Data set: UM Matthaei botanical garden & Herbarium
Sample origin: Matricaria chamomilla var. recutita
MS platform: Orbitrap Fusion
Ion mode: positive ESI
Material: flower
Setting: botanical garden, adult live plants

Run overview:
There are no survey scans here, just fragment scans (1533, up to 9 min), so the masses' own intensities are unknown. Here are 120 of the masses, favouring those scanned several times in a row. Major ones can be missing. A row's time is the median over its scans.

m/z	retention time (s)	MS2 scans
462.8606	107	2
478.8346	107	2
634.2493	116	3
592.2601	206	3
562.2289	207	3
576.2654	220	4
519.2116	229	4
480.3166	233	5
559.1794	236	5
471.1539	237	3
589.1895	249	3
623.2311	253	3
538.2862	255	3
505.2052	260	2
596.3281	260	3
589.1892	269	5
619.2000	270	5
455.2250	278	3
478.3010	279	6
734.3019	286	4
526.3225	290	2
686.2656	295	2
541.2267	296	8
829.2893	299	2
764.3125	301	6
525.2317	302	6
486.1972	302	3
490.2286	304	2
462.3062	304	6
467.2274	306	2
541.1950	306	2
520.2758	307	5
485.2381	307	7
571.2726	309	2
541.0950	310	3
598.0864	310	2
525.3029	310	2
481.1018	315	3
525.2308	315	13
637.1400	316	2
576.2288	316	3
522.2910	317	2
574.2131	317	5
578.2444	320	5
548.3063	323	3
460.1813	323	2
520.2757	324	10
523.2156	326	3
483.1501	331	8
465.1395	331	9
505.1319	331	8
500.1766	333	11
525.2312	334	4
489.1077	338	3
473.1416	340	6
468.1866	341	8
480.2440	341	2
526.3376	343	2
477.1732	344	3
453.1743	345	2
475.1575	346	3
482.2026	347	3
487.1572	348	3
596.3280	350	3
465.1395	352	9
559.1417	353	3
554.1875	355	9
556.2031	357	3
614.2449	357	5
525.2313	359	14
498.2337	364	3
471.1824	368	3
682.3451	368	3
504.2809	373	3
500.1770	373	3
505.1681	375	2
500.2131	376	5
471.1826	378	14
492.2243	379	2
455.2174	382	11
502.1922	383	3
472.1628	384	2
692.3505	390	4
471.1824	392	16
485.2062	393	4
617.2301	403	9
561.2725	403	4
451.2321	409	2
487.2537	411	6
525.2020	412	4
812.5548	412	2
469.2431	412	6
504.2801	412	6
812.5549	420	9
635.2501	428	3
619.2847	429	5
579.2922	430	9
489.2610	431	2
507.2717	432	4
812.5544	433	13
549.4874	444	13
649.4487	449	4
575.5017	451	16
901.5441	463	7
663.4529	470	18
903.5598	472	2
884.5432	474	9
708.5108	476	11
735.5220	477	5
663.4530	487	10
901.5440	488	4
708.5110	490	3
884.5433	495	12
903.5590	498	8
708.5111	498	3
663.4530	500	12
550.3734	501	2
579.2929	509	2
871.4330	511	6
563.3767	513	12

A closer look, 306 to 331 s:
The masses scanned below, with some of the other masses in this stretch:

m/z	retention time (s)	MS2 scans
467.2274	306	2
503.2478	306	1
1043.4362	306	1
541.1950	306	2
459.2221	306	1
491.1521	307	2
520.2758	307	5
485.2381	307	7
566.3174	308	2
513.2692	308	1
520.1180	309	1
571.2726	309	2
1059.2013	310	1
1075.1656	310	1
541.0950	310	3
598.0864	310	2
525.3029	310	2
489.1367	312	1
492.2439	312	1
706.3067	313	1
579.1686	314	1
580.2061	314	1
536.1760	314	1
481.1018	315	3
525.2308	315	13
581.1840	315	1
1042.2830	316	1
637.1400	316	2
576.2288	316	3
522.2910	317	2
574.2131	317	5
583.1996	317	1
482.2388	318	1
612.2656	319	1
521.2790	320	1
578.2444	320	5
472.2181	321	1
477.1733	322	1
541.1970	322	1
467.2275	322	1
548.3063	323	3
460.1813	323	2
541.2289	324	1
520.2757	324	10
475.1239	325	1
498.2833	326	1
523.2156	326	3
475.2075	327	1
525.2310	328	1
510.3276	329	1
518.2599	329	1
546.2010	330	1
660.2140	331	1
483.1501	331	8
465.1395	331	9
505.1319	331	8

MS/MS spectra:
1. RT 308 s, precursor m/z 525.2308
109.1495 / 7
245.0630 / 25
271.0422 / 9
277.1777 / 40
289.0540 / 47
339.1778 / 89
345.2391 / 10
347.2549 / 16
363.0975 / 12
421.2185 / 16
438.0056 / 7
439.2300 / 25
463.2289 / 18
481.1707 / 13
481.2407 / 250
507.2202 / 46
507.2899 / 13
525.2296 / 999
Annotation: C24H38NaO11+; most likely C24H38O11 as [M+Na]+. No structure assigned. Confidence 0.86.
Fragment ions:
525.2296 C24H38NaO11+ (precursor)
507.2202 C24H36NaO10+ loss of H2O
481.2407 C23H38NaO9+ loss of CO2
481.1707 C21H30NaO11+ loss of C3H8
463.2289 C23H36NaO8+ loss of CH2O3
439.2300 C21H36NaO8+ loss of C3H2O3
421.2185 C21H34NaO7+ loss of C3H4O4
347.2549 C20H36NaO3+ loss of C4H2O8
345.2391 C20H34NaO3+ loss of C4H4O8
339.1778 C16H28NaO6+ loss of C8H10O5
289.0540 C9H14NaO9+
277.1777 C15H26NaO3+
245.0630 C8H14NaO7+

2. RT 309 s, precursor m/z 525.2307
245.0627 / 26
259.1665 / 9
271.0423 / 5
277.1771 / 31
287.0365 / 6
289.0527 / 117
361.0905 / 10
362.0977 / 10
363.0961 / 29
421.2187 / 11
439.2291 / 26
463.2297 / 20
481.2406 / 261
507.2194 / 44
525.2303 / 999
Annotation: C24H38NaO11+; most likely C24H38O11 as [M+Na]+. No structure assigned. Confidence 0.90.
Fragment ions:
525.2303 C24H38NaO11+ (precursor)
507.2194 C24H36NaO10+ loss of H2O
481.2406 C23H38NaO9+ loss of CO2
463.2297 C23H36NaO8+ loss of CH2O3
439.2291 C21H36NaO8+ loss of C3H2O3
421.2187 C21H34NaO7+ loss of C3H4O4
289.0527 C9H14NaO9+
277.1771 C15H26NaO3+
245.0627 C8H14NaO7+

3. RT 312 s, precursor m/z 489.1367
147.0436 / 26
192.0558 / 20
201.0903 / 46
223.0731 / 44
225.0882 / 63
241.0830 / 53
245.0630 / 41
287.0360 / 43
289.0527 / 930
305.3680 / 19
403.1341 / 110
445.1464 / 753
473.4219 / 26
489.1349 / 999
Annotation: C22H26NaO11+; most likely C22H26O11 as [M+Na]+. No structure assigned. Confidence 0.94.
Fragment ions:
489.1349 C22H26NaO11+ (precursor)
445.1464 C21H26NaO9+ loss of CO2
289.0527 C9H14NaO9+
245.0630 C8H14NaO7+
241.0830 C13H14NaO3+
225.0882 C13H14NaO2+
223.0731 C13H12NaO2+
201.0903 C13H13O2+

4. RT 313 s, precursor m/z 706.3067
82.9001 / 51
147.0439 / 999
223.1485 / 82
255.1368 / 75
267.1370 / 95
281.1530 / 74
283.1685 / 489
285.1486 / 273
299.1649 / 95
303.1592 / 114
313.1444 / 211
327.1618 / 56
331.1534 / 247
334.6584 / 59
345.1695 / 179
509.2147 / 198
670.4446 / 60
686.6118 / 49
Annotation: Best ion formula, uncertain: C35H48NO14+. Confidence 0.68.
Fragment ions:
345.1695 C20H25O5+
331.1534 C19H23O5+
313.1444 C19H21O4+
303.1592 C18H23O4+
299.1649 C19H23O3+
285.1486 C18H21O3+
283.1685 C19H23O2+
281.1530 C19H21O2+
267.1370 C18H19O2+
223.1485 C17H19+
147.0439 C9H7O2+

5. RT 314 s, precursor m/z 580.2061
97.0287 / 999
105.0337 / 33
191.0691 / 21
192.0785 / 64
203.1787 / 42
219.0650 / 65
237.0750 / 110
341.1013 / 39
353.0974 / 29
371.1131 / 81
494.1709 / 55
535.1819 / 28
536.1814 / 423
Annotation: Fragments with one fitting formula: 97.0287 C5H5O2+. Ranked ion formulas (unconfirmed): C31H31N3NaO7+, score 0.10; C26H35N3O10P+, score 0.08. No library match.

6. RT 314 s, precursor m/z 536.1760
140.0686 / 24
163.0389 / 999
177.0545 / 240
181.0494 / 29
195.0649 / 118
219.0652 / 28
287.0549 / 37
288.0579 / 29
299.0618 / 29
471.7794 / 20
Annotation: The ion is C25H30NO12+. Confidence 0.98.
Fragment ions:
195.0649 C10H11O4+
177.0545 C10H9O3+
163.0389 C9H7O3+

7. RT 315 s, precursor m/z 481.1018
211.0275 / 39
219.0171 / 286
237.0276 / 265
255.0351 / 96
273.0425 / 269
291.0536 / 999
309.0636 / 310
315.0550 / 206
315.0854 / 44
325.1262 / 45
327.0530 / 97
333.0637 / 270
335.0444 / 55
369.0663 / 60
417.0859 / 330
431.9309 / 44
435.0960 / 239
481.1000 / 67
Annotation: Neutral losses: CH2O2 to 435.0960, CH2O2 + H2O to 417.0859. No formula scored well. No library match.

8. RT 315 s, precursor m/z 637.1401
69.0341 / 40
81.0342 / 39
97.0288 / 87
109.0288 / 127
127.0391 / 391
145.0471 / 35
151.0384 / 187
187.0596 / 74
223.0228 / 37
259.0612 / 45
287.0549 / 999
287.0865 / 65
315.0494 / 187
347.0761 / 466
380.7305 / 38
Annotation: Best ion formula, uncertain: C28H29O17+. Confidence 0.67.
Fragment ions:
347.0761 C17H15O8+
315.0494 C16H11O7+
287.0549 C15H11O6+
259.0612 C14H11O5+
187.0596 C8H11O5+
151.0384 C8H7O3+
127.0391 C6H7O3+
109.0288 C6H5O2+
97.0288 C5H5O2+
69.0341 C4H5O+

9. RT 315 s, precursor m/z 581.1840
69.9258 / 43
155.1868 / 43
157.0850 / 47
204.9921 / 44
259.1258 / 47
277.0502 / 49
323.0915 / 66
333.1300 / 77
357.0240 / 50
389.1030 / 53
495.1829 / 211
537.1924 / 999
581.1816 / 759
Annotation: C25H34NaO14+; most likely C25H34O14 as [M+Na]+. No structure assigned. Confidence 0.94.
Fragment ions:
581.1816 C25H34NaO14+ (precursor)
537.1924 C24H34NaO12+ loss of CO2
495.1829 C22H32NaO11+ loss of C3H2O3
333.1300 C16H22NaO6+
277.0502 C17H9O4+

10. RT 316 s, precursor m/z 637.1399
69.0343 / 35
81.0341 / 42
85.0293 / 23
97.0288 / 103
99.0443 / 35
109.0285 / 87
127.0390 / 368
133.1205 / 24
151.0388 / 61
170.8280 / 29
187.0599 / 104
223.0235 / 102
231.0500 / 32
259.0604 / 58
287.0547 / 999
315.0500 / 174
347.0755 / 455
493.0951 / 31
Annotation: Best ion formula, uncertain: C28H29O17+. Confidence 0.67.
Fragment ions:
347.0755 C17H15O8+
315.0500 C16H11O7+
287.0547 C15H11O6+
259.0604 C14H11O5+
223.0235 C10H7O6+
187.0599 C8H11O5+
151.0388 C8H7O3+
127.0390 C6H7O3+
109.0285 C6H5O2+
97.0288 C5H5O2+
81.0341 C5H5O+

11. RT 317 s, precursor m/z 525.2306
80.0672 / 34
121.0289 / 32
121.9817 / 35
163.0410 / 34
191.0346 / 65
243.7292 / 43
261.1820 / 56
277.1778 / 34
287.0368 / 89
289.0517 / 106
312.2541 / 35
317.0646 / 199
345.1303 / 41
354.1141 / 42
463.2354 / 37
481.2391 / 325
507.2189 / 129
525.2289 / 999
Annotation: C24H38NaO11+; most likely C24H38O11 as [M+Na]+. No structure assigned. Confidence 0.91.
Fragment ions:
525.2289 C24H38NaO11+ (precursor)
507.2189 C24H36NaO10+ loss of H2O
481.2391 C23H38NaO9+ loss of CO2
345.1303 C17H22NaO6+ loss of C7H16O5
287.0368 C9H12NaO9+
277.1778 C15H26NaO3+
261.1820 C15H26NaO2+
191.0346 C10H7O4+
121.0289 C7H5O2+

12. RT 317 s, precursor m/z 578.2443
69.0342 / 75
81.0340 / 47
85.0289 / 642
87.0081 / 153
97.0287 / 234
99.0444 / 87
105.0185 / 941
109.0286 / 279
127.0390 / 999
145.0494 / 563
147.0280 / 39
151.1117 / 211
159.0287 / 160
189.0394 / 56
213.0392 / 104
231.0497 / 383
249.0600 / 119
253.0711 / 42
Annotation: C25H40NO14+; most likely C25H36O14 as [M+NH4]+. No structure assigned. Confidence 0.99. Likely class: Organooxygen compounds.
Fragment ions:
253.0711 C12H13O6+
249.0600 C9H13O8+
231.0497 C9H11O7+
213.0392 C9H9O6+
189.0394 C7H9O6+
159.0287 C6H7O5+
151.1117 C10H15O+
145.0494 C6H9O4+
127.0390 C6H7O3+
109.0286 C6H5O2+
105.0185 C3H5O4+
99.0444 C5H7O2+
97.0287 C5H5O2+
87.0081 C3H3O3+
85.0289 C4H5O2+
81.0340 C5H5O+
69.0342 C4H5O+

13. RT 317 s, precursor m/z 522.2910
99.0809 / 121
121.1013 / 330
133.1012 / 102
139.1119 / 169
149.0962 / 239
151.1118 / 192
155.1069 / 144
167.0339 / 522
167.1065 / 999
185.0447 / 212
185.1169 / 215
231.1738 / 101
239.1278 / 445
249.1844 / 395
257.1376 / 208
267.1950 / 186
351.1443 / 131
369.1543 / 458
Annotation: C24H44NO11+; most likely C24H40O11 as [M+NH4]+. No structure assigned. Confidence 0.96.
Fragment ions:
267.1950 C16H27O3+
257.1376 C13H21O5+
249.1844 C16H25O2+
239.1278 C13H19O4+
231.1738 C16H23O+
185.1169 C10H17O3+
185.0447 C8H9O5+
167.1065 C10H15O2+
167.0339 C8H7O4+
155.1069 C9H15O2+
151.1118 C10H15O+
149.0962 C10H13O+
139.1119 C9H15O+
133.1012 C10H13+
121.1013 C9H13+
99.0809 C6H11O+

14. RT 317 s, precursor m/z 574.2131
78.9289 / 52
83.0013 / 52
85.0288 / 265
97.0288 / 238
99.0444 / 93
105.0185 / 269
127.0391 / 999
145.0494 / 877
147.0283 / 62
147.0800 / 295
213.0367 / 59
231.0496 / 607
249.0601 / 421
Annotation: C25H36NO14+; most likely C25H32O14 as [M+NH4]+. No structure assigned. Confidence 0.96.
Fragment ions:
249.0601 C9H13O8+
231.0496 C9H11O7+
147.0800 C10H11O+
147.0283 C5H7O5+
145.0494 C6H9O4+
127.0391 C6H7O3+
105.0185 C3H5O4+
99.0444 C5H7O2+
97.0288 C5H5O2+
85.0288 C4H5O2+

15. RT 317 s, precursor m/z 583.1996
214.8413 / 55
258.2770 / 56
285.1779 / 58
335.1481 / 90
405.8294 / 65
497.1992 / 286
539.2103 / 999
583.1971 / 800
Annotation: Appears at about the same time as scan 12, and together they fit one molecule, C25H36O14, as [M+NH4]+ there and [M+Na]+ here. The ion is then C25H36NaO14+.
Fragment ions:
583.1971 C25H36NaO14+ (precursor)
539.2103 C24H36NaO12+ loss of CO2
497.1992 C22H34NaO11+ loss of C3H2O3

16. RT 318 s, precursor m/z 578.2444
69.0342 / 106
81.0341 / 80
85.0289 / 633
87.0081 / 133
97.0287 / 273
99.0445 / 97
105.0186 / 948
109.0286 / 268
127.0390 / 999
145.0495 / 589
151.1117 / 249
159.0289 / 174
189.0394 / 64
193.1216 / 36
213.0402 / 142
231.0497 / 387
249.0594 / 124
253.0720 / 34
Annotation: C25H40NO14+; most likely C25H36O14 as [M+NH4]+. No structure assigned. Confidence 0.99. Likely class: Organooxygen compounds.
Fragment ions:
231.0497 C9H11O7+
213.0402 C9H9O6+
189.0394 C7H9O6+
159.0289 C6H7O5+
151.1117 C10H15O+
145.0495 C6H9O4+
127.0390 C6H7O3+
109.0286 C6H5O2+
105.0186 C3H5O4+
99.0445 C5H7O2+
97.0287 C5H5O2+
87.0081 C3H3O3+
85.0289 C4H5O2+
81.0341 C5H5O+
69.0342 C4H5O+

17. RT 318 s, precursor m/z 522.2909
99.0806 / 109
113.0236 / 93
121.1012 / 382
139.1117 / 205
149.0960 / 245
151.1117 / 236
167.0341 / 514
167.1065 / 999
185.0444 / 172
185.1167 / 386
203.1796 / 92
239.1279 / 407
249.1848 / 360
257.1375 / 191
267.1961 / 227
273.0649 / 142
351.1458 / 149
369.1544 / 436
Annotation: C24H44NO11+; most likely C24H40O11 as [M+NH4]+. No structure assigned. Confidence 0.98.
Fragment ions:
267.1961 C16H27O3+
257.1375 C13H21O5+
249.1848 C16H25O2+
239.1279 C13H19O4+
203.1796 C15H23+
185.1167 C10H17O3+
185.0444 C8H9O5+
167.1065 C10H15O2+
167.0341 C8H7O4+
151.1117 C10H15O+
149.0960 C10H13O+
139.1117 C9H15O+
121.1012 C9H13+
113.0236 C5H5O3+
99.0806 C6H11O+

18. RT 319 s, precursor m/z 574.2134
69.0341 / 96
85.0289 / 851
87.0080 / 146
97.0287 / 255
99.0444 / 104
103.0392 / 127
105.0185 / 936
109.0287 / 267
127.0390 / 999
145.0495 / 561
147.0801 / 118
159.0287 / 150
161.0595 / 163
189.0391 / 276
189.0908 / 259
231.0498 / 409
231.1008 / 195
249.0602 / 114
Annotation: C25H36NO14+; most likely C25H32O14 as [M+NH4]+. No structure assigned. Confidence 0.98.
Fragment ions:
249.0602 C9H13O8+
231.1008 C14H15O3+
231.0498 C9H11O7+
189.0908 C12H13O2+
189.0391 C7H9O6+
161.0595 C10H9O2+
159.0287 C6H7O5+
147.0801 C10H11O+
145.0495 C6H9O4+
127.0390 C6H7O3+
109.0287 C6H5O2+
105.0185 C3H5O4+
103.0392 C4H7O3+
99.0444 C5H7O2+
97.0287 C5H5O2+
87.0080 C3H3O3+
85.0289 C4H5O2+
69.0341 C4H5O+

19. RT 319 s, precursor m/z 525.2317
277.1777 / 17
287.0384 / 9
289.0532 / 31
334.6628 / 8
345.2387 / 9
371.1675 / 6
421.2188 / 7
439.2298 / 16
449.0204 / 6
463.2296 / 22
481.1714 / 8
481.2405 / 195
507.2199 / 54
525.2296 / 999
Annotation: C24H38NaO11+; most likely C24H38O11 as [M+Na]+. No structure assigned. Confidence 0.89.
Fragment ions:
525.2296 C24H38NaO11+ (precursor)
507.2199 C24H36NaO10+ loss of H2O
481.2405 C23H38NaO9+ loss of CO2
463.2296 C23H36NaO8+ loss of CH2O3
439.2298 C21H36NaO8+ loss of C3H2O3
345.2387 C20H34NaO3+ loss of C4H4O8
289.0532 C9H14NaO9+
287.0384 C9H12NaO9+
277.1777 C15H26NaO3+

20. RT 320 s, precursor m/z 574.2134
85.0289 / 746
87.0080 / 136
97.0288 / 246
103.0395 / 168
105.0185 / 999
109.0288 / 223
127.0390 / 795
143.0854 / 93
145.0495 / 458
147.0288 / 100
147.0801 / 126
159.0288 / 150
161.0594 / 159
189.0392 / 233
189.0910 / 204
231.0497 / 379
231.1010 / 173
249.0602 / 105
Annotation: C25H36NO14+; most likely C25H32O14 as [M+NH4]+. No structure assigned. Confidence 0.97.
Fragment ions:
249.0602 C9H13O8+
231.1010 C14H15O3+
231.0497 C9H11O7+
189.0910 C12H13O2+
189.0392 C7H9O6+
161.0594 C10H9O2+
159.0288 C6H7O5+
147.0801 C10H11O+
147.0288 C5H7O5+
145.0495 C6H9O4+
143.0854 C11H11+
127.0390 C6H7O3+
109.0288 C6H5O2+
105.0185 C3H5O4+
103.0395 C4H7O3+
97.0288 C5H5O2+
87.0080 C3H3O3+
85.0289 C4H5O2+

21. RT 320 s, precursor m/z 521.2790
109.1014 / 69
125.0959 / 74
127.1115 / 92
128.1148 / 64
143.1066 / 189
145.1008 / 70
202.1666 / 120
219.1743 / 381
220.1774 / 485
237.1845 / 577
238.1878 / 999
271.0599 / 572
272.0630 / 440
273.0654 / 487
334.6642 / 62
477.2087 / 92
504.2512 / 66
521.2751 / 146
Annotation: Best ion formula, uncertain: C29H37N4O5+. This scan alone may not settle the call. Confidence 0.66.
Fragment ions:
521.2751 C29H37N4O5+ (precursor)
504.2512 C29H34N3O5+ loss of NH3
273.0654 C17H9N2O2+
271.0599 C15H11O5+
237.1845 C15H25O2+
219.1743 C15H23O+
145.1008 C11H13+
143.1066 C8H15O2+
127.1115 C8H15O+
125.0959 C8H13O+
109.1014 C8H13+

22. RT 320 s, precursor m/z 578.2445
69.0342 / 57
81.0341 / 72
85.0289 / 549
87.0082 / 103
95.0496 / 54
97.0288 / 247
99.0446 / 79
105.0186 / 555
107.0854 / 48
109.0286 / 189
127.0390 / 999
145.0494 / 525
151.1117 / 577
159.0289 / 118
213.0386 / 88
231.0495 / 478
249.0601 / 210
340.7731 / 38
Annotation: C25H40NO14+; most likely C25H36O14 as [M+NH4]+. No structure assigned. Confidence 0.99. Likely class: Organooxygen compounds.
Fragment ions:
249.0601 C9H13O8+
231.0495 C9H11O7+
213.0386 C9H9O6+
159.0289 C6H7O5+
151.1117 C10H15O+
145.0494 C6H9O4+
127.0390 C6H7O3+
109.0286 C6H5O2+
107.0854 C8H11+
105.0186 C3H5O4+
99.0446 C5H7O2+
97.0288 C5H5O2+
95.0496 C6H7O+
87.0082 C3H3O3+
85.0289 C4H5O2+
81.0341 C5H5O+
69.0342 C4H5O+

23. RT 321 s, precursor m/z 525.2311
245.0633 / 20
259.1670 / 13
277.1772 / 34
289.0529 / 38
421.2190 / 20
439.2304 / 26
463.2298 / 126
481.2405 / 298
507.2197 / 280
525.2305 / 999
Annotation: C24H38NaO11+; most likely C24H38O11 as [M+Na]+. No structure assigned. Confidence 0.95.
Fragment ions:
525.2305 C24H38NaO11+ (precursor)
507.2197 C24H36NaO10+ loss of H2O
481.2405 C23H38NaO9+ loss of CO2
463.2298 C23H36NaO8+ loss of CH2O3
439.2304 C21H36NaO8+ loss of C3H2O3
421.2190 C21H34NaO7+ loss of C3H4O4
289.0529 C9H14NaO9+
277.1772 C15H26NaO3+
259.1670 C15H24NaO2+
245.0633 C8H14NaO7+

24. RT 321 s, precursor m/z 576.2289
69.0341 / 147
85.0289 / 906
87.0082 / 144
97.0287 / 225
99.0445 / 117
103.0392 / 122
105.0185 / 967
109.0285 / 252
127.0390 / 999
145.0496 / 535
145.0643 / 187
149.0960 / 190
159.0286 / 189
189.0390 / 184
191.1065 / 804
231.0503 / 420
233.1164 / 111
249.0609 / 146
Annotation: Elutes with scan 9, and together they fit one molecule, C25H34O14, as [M+Na]+ there and [M+NH4]+ here. The ion is then C25H38NO14+.
Fragment ions:
249.0609 C9H13O8+
233.1164 C14H17O3+
231.0503 C9H11O7+
191.1065 C12H15O2+
189.0390 C7H9O6+
159.0286 C6H7O5+
149.0960 C10H13O+
145.0643 C10H9O+
145.0496 C6H9O4+
127.0390 C6H7O3+
109.0285 C6H5O2+
105.0185 C3H5O4+
103.0392 C4H7O3+
99.0445 C5H7O2+
97.0287 C5H5O2+
87.0082 C3H3O3+
85.0289 C4H5O2+
69.0341 C4H5O+

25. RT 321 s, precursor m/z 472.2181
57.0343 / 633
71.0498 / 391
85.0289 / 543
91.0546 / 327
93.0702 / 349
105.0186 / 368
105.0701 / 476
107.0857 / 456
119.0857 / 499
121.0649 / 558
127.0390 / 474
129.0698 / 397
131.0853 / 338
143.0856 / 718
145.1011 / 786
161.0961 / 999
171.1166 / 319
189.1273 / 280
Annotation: C22H34NO10+; most likely C22H30O10 as [M+NH4]+. No structure assigned. Confidence 0.97.
Fragment ions:
189.1273 C13H17O+
171.1166 C13H15+
161.0961 C11H13O+
145.1011 C11H13+
143.0856 C11H11+
131.0853 C10H11+
129.0698 C10H9+
127.0390 C6H7O3+
121.0649 C8H9O+
119.0857 C9H11+
107.0857 C8H11+
105.0701 C8H9+
105.0186 C3H5O4+
93.0702 C7H9+
91.0546 C7H7+
85.0289 C4H5O2+
71.0498 C4H7O+
57.0343 C3H5O+

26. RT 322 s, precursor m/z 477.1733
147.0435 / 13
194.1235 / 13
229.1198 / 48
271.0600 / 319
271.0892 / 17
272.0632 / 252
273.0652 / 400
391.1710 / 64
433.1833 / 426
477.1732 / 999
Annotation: Appears at about the same time as scan 25, and the two masses fit one molecule, C22H30O10, as [M+NH4]+ there and [M+Na]+ here. So this ion is probably C22H30NaO10+.

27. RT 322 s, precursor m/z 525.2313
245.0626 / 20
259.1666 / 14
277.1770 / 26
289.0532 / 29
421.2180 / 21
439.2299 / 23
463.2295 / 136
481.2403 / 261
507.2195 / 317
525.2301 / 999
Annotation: C24H38NaO11+; most likely C24H38O11 as [M+Na]+. No structure assigned. Confidence 0.95.
Fragment ions:
525.2301 C24H38NaO11+ (precursor)
507.2195 C24H36NaO10+ loss of H2O
481.2403 C23H38NaO9+ loss of CO2
463.2295 C23H36NaO8+ loss of CH2O3
439.2299 C21H36NaO8+ loss of C3H2O3
421.2180 C21H34NaO7+ loss of C3H4O4
289.0532 C9H14NaO9+
277.1770 C15H26NaO3+
259.1666 C15H24NaO2+
245.0626 C8H14NaO7+

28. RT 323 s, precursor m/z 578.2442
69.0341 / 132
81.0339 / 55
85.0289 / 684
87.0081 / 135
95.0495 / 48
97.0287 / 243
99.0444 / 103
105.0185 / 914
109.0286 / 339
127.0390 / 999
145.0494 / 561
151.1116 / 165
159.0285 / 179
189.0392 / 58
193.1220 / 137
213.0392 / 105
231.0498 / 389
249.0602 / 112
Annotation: C25H40NO14+; most likely C25H36O14 as [M+NH4]+. No structure assigned. Confidence 0.99. Likely class: Organooxygen compounds.
Fragment ions:
249.0602 C9H13O8+
231.0498 C9H11O7+
213.0392 C9H9O6+
193.1220 C12H17O2+
189.0392 C7H9O6+
159.0285 C6H7O5+
151.1116 C10H15O+
145.0494 C6H9O4+
127.0390 C6H7O3+
109.0286 C6H5O2+
105.0185 C3H5O4+
99.0444 C5H7O2+
97.0287 C5H5O2+
95.0495 C6H7O+
87.0081 C3H3O3+
85.0289 C4H5O2+
81.0339 C5H5O+
69.0341 C4H5O+

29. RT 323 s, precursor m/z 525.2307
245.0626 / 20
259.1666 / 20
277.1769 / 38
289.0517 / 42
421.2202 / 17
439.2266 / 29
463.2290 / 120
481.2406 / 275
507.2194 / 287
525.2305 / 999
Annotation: C24H38NaO11+; most likely C24H38O11 as [M+Na]+. No structure assigned. Confidence 0.95.
Fragment ions:
525.2305 C24H38NaO11+ (precursor)
507.2194 C24H36NaO10+ loss of H2O
481.2406 C23H38NaO9+ loss of CO2
463.2290 C23H36NaO8+ loss of CH2O3
421.2202 C21H34NaO7+ loss of C3H4O4
277.1769 C15H26NaO3+
259.1666 C15H24NaO2+
245.0626 C8H14NaO7+

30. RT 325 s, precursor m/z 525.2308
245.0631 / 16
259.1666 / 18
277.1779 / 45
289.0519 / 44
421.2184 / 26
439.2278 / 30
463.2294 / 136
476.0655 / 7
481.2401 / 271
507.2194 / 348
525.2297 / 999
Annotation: C24H38NaO11+; most likely C24H38O11 as [M+Na]+. No structure assigned. Confidence 0.95.
Fragment ions:
525.2297 C24H38NaO11+ (precursor)
507.2194 C24H36NaO10+ loss of H2O
481.2401 C23H38NaO9+ loss of CO2
463.2294 C23H36NaO8+ loss of CH2O3
421.2184 C21H34NaO7+ loss of C3H4O4
289.0519 C9H14NaO9+
277.1779 C15H26NaO3+
259.1666 C15H24NaO2+
245.0631 C8H14NaO7+

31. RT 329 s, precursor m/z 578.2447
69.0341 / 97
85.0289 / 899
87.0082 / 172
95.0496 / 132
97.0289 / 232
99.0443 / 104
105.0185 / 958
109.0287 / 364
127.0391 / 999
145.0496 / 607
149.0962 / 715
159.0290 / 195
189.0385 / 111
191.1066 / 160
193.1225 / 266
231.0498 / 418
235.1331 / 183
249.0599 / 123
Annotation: C25H40NO14+; most likely C25H36O14 as [M+NH4]+. No structure assigned. Confidence 0.96. Likely class: Organooxygen compounds.
Fragment ions:
249.0599 C9H13O8+
235.1331 C14H19O3+
231.0498 C9H11O7+
193.1225 C12H17O2+
191.1066 C12H15O2+
159.0290 C6H7O5+
149.0962 C10H13O+
145.0496 C6H9O4+
127.0391 C6H7O3+
109.0287 C6H5O2+
105.0185 C3H5O4+
99.0443 C5H7O2+
97.0289 C5H5O2+
95.0496 C6H7O+
87.0082 C3H3O3+
85.0289 C4H5O2+
69.0341 C4H5O+

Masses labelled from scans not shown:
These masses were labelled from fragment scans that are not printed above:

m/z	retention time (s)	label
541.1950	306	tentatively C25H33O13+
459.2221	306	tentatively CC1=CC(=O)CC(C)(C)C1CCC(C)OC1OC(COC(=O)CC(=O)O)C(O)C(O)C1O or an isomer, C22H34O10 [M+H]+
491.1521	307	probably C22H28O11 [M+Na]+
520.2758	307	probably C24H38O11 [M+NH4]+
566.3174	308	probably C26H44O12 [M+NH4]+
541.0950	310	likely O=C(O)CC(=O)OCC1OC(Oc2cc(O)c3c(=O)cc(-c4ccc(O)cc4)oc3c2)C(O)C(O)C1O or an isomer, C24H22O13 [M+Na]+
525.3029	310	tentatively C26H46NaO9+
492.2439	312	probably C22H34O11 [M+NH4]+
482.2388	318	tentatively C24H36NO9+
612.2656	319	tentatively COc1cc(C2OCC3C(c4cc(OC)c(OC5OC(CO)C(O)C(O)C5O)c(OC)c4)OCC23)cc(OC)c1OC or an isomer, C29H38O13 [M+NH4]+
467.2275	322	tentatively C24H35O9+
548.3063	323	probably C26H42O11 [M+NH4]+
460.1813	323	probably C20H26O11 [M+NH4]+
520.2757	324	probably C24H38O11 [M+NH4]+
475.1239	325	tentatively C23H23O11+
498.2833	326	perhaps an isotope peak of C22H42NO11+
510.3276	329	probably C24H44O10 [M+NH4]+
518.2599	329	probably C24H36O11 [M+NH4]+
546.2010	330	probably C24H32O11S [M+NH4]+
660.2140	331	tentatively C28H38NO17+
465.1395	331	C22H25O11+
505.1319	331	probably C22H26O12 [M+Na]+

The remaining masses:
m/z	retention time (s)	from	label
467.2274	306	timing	probably [M+H-2H2O]+ of the molecule that gives 520.2758 (C24H38O11)
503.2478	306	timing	probably [M+H]+ of the molecule that gives 520.2758 (C24H38O11)
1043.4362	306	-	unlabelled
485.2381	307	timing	probably [M+H-H2O]+ of the molecule that gives 520.2758 (C24H38O11)
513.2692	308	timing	probably [M+H-2H2O]+ of the molecule that gives 566.3174 (C26H44O12)
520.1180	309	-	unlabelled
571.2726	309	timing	probably [M+Na]+ of the molecule that gives 566.3174 (C26H44O12)
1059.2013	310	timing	probably [2M+Na]+ of the molecule that gives 541.0950 (C24H22O13)
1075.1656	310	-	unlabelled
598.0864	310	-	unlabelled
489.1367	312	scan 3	probably C22H26O11 [M+Na]+
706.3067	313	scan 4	tentatively C35H48NO14+
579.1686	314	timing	probably [M+Na]+ of the molecule that gives 574.2131 (C25H32O14)
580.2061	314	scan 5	unlabelled
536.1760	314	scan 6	C25H30NO12+
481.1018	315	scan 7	unlabelled
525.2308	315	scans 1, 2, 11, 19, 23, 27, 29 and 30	probably C24H38O11 [M+Na]+
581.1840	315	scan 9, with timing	probably [M+Na]+ of the molecule that gives 576.2288 (C25H34O14)
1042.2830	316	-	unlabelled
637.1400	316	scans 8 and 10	tentatively C28H29O17+
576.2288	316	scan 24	probably C25H34O14 [M+NH4]+
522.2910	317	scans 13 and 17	probably C24H40O11 [M+NH4]+
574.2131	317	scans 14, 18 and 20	probably C25H32O14 [M+NH4]+
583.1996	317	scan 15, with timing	probably [M+Na]+ of the molecule that gives 578.2444 (C25H36O14)
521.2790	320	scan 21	tentatively C29H37N4O5+
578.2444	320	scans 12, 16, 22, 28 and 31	probably C25H36O14 [M+NH4]+
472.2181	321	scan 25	probably C22H30O10 [M+NH4]+
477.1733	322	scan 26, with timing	probably [M+Na]+ of the molecule that gives 472.2181 (C22H30O10)
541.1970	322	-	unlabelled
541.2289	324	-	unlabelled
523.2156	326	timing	probably [M+Na]+ of the molecule that gives 518.2599 (C24H36O11)
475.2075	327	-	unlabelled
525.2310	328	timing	probably [M+Na]+ of the molecule that gives 520.2757 (C24H38O11)
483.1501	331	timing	probably [M+H]+ of the molecule that gives 505.1319 (C22H26O12)

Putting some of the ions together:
- At 307 s, 4 masses probably come from one molecule, C24H38O11: 520.2758 [M+NH4]+, 503.2478 [M+H]+, 485.2381 [M+H-H2O]+ and 467.2274 [M+H-2H2O]+.
- At 308 s, 3 masses probably come from one molecule, C26H44O12: 566.3174 [M+NH4]+, 571.2726 [M+Na]+ and 513.2692 [M+H-2H2O]+.
- At 310 s, 2 masses probably come from one molecule, likely O=C(O)CC(=O)OCC1OC(Oc2cc(O)c3c(=O)cc(-c4ccc(O)cc4)oc3c2)C(O)C(O)C1O or an isomer (C24H22O13): 541.0950 [M+Na]+ and 1059.2013 [2M+Na]+.
- At 316 s, 2 masses probably come from one molecule, C25H34O14: 576.2288 [M+NH4]+ and 581.1840 [M+Na]+.
- At 317 s, 2 masses probably come from one molecule, C25H32O14: 574.2131 [M+NH4]+ and 579.1686 [M+Na]+.
- At 320 s, 2 masses probably come from one molecule, C25H36O14: 578.2444 [M+NH4]+ and 583.1996 [M+Na]+.
- At 321 s, 2 masses probably come from one molecule, C22H30O10: 472.2181 [M+NH4]+ and 477.1733 [M+Na]+.
- At 324 s, 2 masses probably come from one molecule, C24H38O11: 520.2757 [M+NH4]+ and 525.2310 [M+Na]+.
- At 329 s, 2 masses probably come from one molecule, C24H36O11: 518.2599 [M+NH4]+ and 523.2156 [M+Na]+.
- At 331 s, 2 masses probably come from one molecule, C22H26O12: 505.1319 [M+Na]+ and 483.1501 [M+H]+.